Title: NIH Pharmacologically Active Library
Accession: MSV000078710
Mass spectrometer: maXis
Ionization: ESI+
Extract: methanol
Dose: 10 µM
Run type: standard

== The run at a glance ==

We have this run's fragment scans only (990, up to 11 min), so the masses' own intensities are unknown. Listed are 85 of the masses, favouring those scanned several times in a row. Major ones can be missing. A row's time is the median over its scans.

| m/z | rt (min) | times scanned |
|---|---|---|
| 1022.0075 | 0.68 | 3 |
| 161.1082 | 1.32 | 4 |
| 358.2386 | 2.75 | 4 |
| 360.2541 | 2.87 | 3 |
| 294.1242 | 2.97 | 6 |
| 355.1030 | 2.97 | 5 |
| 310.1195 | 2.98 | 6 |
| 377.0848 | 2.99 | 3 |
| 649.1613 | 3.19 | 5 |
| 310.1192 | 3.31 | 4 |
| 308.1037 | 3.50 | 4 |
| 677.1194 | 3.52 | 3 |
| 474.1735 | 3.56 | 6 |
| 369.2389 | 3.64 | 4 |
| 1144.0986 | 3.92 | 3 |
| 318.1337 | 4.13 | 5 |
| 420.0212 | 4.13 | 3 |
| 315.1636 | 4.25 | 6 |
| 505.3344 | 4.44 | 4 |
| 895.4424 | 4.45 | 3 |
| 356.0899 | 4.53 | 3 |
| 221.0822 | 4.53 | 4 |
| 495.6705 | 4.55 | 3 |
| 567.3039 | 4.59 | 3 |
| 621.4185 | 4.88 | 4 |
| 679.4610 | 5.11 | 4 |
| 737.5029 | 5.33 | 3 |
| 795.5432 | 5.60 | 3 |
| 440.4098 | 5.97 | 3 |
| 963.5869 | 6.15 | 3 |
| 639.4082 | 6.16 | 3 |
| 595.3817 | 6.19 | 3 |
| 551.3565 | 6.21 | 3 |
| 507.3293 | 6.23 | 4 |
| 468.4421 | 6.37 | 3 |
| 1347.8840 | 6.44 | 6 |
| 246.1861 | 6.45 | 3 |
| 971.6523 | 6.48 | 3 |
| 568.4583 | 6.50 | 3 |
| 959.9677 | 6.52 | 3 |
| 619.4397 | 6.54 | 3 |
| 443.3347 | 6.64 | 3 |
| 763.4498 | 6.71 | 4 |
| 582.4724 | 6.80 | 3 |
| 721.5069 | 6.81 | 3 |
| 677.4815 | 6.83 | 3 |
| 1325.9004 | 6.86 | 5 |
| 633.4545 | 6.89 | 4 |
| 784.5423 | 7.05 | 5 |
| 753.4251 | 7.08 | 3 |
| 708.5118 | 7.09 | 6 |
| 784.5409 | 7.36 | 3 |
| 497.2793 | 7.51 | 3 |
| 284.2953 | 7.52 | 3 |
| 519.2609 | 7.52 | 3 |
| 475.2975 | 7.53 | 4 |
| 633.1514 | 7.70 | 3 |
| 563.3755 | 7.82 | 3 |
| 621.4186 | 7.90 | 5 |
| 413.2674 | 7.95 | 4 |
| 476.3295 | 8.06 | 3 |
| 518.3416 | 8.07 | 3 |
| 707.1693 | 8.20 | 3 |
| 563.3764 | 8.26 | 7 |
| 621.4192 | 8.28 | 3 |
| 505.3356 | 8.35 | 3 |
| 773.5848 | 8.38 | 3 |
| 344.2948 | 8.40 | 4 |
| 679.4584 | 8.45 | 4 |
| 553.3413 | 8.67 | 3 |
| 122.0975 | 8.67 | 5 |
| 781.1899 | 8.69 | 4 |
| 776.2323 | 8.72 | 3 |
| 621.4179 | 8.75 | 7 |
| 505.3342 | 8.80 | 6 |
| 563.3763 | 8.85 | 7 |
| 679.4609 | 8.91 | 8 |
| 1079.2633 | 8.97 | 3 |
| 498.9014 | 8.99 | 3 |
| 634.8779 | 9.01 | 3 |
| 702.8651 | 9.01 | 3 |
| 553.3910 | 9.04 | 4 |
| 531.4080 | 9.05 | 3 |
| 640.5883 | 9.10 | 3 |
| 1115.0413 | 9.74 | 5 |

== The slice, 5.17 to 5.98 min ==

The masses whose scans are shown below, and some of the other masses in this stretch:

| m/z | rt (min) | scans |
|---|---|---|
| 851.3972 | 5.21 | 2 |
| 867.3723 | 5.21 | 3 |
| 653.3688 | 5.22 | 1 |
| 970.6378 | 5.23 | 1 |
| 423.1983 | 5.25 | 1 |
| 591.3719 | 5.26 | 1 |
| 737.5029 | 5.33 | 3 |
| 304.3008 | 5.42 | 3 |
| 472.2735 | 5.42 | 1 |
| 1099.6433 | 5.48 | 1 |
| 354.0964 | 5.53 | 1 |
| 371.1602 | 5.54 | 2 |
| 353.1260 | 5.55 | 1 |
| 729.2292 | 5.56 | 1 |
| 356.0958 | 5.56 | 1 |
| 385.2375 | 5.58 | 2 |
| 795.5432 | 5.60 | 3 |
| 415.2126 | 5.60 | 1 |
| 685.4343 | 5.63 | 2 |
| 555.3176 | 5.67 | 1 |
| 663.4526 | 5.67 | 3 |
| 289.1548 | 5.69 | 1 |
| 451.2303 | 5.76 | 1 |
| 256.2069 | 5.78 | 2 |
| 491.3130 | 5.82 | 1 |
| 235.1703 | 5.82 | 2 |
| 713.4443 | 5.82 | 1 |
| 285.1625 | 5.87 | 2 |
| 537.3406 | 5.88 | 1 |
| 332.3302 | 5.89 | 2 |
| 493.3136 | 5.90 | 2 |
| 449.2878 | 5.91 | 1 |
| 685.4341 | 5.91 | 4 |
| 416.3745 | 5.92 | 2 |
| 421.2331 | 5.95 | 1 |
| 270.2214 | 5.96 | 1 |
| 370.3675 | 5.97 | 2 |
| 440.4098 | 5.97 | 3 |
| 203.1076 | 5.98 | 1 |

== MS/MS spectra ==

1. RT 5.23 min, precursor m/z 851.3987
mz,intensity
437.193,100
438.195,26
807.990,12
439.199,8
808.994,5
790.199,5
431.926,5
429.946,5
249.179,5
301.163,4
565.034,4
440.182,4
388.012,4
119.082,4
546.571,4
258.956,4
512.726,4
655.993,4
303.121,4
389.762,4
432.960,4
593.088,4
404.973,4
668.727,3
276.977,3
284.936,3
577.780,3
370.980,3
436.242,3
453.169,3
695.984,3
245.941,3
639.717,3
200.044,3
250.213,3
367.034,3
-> Best ion formula, uncertain: C48H60NaO12+. A better scan would help confirm this. Estimated probability 0.77.

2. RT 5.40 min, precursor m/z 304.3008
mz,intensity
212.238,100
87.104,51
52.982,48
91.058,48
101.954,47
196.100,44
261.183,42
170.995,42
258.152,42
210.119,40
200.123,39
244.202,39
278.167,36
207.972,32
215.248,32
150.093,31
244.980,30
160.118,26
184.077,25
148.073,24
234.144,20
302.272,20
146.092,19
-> Best ion formula, uncertain: C21H38N+. Some main peaks are unassigned, so the spectrum may be mixed.

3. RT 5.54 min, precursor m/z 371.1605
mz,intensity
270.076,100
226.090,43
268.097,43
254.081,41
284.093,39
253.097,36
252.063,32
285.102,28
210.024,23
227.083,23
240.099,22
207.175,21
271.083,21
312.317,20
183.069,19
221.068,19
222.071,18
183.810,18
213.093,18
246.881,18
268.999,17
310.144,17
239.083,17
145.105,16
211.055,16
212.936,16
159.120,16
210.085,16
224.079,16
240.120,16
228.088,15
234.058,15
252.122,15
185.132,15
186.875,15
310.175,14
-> Best ion formula, uncertain: C20H23N2O5+. Estimated probability 0.87.
Peak assignments:
  310.144 C19H20NO3+
  285.102 C19H13N2O+
  284.093 C16H14NO4+
  270.076 C15H12NO4+
  268.097 C16H14NO3+
  254.081 C15H12NO3+
  253.097 C15H13N2O2+
  252.122 C13H18NO4+
  252.063 C15H10NO3+
  240.120 C12H18NO4+
  228.088 C10H14NO5+
  221.068 C14H9N2O+
  213.093 C14H13O2+
  185.132 C14H17+

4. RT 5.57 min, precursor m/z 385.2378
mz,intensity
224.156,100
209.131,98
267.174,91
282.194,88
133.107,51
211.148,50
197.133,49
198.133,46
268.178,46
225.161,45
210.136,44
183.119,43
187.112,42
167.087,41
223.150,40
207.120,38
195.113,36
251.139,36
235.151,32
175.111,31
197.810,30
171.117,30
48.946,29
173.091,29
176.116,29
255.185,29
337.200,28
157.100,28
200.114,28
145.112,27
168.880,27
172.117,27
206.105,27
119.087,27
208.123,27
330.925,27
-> The ion is C24H33O4+. Some main peaks are unassigned, so the spectrum may be mixed.

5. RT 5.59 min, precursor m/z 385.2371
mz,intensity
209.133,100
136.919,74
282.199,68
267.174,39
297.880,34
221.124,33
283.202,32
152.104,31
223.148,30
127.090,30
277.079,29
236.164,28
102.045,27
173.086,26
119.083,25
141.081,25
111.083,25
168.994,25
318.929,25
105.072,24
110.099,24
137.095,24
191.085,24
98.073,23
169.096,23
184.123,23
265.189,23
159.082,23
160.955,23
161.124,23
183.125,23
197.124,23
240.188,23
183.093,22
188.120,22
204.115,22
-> [M+H]+ of C24H32O4; best candidate, uncertain: Megestrol acetate, CC(=O)OC1(C(C)=O)CCC2C3C=C(C)C4=CC(=O)CCC4(C)C3CCC21C. Some main peaks are unassigned, so the spectrum may be mixed.

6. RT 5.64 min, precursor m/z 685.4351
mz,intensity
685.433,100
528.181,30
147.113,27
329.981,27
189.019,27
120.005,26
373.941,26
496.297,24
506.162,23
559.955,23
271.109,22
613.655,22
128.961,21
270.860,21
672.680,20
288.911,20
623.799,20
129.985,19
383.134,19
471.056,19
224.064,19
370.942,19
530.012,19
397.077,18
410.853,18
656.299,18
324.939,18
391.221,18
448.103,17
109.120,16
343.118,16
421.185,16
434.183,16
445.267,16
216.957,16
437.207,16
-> The ion is C42H63NaO4P+. Another ion of the same compound would help confirm this. Some main peaks are unassigned, so the spectrum may be mixed.

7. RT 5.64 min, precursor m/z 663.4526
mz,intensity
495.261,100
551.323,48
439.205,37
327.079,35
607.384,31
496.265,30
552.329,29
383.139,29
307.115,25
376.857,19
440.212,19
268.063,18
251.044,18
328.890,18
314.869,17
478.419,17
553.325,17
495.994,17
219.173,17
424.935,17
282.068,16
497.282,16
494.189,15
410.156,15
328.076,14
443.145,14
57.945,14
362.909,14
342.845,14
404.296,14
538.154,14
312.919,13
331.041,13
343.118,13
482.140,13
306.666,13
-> The ion is C42H64O4P+.

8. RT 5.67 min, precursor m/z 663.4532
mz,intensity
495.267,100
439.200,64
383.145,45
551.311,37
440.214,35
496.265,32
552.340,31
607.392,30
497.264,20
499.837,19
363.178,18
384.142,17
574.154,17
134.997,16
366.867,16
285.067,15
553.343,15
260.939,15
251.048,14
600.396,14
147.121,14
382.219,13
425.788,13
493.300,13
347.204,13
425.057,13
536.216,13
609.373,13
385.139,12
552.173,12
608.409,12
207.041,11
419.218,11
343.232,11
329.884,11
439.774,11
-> Best ion formula, uncertain: C42H64O4P+. Some main peaks are unassigned, so the spectrum may be mixed.

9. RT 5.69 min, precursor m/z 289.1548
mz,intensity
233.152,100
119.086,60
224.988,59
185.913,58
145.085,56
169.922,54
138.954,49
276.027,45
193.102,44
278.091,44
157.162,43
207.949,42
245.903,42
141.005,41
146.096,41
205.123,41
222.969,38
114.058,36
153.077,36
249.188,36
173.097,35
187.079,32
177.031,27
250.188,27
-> Best ion formula, uncertain: C12H27NaO4P+. Another ion of the same compound would help confirm this. Some main peaks are unassigned, so the spectrum may be mixed.

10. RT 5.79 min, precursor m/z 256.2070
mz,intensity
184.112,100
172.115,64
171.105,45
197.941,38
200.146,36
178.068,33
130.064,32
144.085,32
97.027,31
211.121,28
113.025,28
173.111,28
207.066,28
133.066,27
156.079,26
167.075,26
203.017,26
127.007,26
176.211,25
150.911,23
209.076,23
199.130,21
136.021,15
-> Best ion formula, uncertain: C18H26N+. A better scan would help confirm this. Some main peaks are unassigned, so the spectrum may be mixed.

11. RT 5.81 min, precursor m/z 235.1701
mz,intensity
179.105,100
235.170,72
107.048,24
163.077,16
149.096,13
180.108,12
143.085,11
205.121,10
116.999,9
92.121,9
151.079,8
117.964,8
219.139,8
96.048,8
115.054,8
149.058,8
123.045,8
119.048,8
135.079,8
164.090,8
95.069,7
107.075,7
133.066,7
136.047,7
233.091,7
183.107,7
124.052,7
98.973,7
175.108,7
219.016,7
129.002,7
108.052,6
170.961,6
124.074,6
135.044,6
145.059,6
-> The ion is C15H23O2+. Estimated probability 0.90.
Peak assignments:
  235.170 C15H23O2+ precursor
  219.139 C14H19O2+
  205.121 C13H17O2+
  179.105 C11H15O2+
  149.096 C10H13O+
  149.058 C9H9O2+
  135.079 C9H11O+
  135.044 C8H7O2+
  123.045 C7H7O2+
  119.048 C8H7O+
  115.054 C9H7+
  107.048 C7H7O+

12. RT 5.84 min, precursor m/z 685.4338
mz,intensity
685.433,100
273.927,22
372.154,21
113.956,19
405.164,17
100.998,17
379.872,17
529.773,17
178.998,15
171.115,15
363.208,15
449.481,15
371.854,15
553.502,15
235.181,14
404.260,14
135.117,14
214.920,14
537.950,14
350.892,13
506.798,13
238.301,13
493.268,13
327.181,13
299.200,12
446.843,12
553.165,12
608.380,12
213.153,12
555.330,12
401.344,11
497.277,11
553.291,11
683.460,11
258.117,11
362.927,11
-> Best ion formula, uncertain: C42H63NaO4P+. Another ion of the same compound would help confirm this.

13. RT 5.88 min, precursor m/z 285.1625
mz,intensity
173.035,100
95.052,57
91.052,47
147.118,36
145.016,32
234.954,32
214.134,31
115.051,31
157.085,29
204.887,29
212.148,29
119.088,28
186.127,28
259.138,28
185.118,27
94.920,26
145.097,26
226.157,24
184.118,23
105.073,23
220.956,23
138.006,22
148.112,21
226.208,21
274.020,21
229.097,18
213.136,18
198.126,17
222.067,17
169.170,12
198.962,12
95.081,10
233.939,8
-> The ion is C15H26O3P+. A better scan would help confirm this. Some main peaks are unassigned, so the spectrum may be mixed.

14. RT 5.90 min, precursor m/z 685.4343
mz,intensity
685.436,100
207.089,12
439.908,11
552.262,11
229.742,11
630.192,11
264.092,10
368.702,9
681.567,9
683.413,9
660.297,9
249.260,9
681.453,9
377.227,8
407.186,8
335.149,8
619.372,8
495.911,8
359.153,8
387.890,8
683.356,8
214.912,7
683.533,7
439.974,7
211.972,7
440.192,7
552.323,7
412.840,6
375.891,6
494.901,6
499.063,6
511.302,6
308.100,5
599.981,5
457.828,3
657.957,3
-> Best ion formula, uncertain: C42H63NaO4P+. Another ion of the same compound would help confirm this.

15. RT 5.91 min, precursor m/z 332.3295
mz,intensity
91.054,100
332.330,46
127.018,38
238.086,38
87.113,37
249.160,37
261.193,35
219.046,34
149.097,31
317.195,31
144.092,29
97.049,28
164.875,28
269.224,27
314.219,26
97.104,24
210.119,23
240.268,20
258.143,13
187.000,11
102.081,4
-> Tentatively Benzyl-dimethyl-tetradecylammonium, CCCCCCCCCCCCCC[N+](C)(C)Cc1ccccc1 or a related isomer (C23H42N, [M]+). Some main peaks are unassigned, so the spectrum may be mixed.

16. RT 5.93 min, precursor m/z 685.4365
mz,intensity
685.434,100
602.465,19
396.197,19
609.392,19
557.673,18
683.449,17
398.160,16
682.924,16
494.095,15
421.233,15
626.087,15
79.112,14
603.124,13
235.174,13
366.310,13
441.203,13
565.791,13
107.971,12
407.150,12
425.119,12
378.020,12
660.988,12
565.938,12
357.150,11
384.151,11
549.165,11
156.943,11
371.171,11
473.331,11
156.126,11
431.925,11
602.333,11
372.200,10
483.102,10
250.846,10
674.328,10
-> The ion is C42H63NaO4P+. Another ion of the same compound would help confirm this.

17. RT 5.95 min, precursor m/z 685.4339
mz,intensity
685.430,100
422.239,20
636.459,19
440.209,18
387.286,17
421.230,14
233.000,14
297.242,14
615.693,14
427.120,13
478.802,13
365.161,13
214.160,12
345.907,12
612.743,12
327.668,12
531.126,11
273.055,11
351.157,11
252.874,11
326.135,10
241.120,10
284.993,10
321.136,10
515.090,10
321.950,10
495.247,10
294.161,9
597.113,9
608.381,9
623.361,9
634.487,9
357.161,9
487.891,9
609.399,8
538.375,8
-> The ion is C42H63NaO4P+. Another ion of the same compound would help confirm this.

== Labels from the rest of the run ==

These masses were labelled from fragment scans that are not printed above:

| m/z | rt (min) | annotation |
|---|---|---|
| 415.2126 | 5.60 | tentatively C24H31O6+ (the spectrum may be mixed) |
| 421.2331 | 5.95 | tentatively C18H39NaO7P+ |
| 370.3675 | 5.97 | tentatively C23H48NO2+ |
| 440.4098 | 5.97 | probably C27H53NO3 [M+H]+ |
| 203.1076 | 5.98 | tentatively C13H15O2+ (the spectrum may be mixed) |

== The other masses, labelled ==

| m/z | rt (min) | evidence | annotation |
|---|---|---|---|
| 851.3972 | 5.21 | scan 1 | tentatively C48H60NaO12+ |
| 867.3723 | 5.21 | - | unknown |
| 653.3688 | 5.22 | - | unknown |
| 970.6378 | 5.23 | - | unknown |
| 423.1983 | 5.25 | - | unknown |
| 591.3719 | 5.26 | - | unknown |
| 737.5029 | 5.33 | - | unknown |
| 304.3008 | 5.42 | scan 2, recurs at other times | tentatively C21H38N+ (the spectrum may be mixed) (perhaps background, or a peak's tail) |
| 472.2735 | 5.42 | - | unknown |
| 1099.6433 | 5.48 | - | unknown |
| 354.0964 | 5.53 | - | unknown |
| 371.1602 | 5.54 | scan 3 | tentatively C20H23N2O5+ |
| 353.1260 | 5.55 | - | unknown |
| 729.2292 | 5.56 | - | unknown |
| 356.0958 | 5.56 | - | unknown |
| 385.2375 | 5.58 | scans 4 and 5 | tentatively Megestrol acetate, C24H32O4 [M+H]+ (the spectrum may be mixed) |
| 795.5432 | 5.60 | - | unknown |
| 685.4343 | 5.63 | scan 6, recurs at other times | probably C42H63NaO4P+ (the spectrum may be mixed) (perhaps background, or a peak's tail) |
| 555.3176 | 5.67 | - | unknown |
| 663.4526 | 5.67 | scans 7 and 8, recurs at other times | probably C42H64O4P+ (perhaps background, or a peak's tail) |
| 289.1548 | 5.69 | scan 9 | tentatively C12H27NaO4P+ (the spectrum may be mixed) |
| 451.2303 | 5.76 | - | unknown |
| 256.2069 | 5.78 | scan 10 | tentatively C18H26N+ (the spectrum may be mixed) |
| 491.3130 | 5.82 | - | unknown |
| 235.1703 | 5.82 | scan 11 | C15H23O2+ |
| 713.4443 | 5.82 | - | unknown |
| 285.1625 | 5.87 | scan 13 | probably C15H26O3P+ (the spectrum may be mixed) |
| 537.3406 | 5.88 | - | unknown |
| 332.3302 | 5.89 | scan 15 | tentatively Benzyl-dimethyl-tetradecylammonium or an isomer, C23H42N [M]+ (the spectrum may be mixed), usually a lab contaminant |
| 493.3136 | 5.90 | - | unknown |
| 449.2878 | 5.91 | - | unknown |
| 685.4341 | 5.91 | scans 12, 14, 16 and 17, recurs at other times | tentatively C42H63NaO4P+ (perhaps background, or a peak's tail) |
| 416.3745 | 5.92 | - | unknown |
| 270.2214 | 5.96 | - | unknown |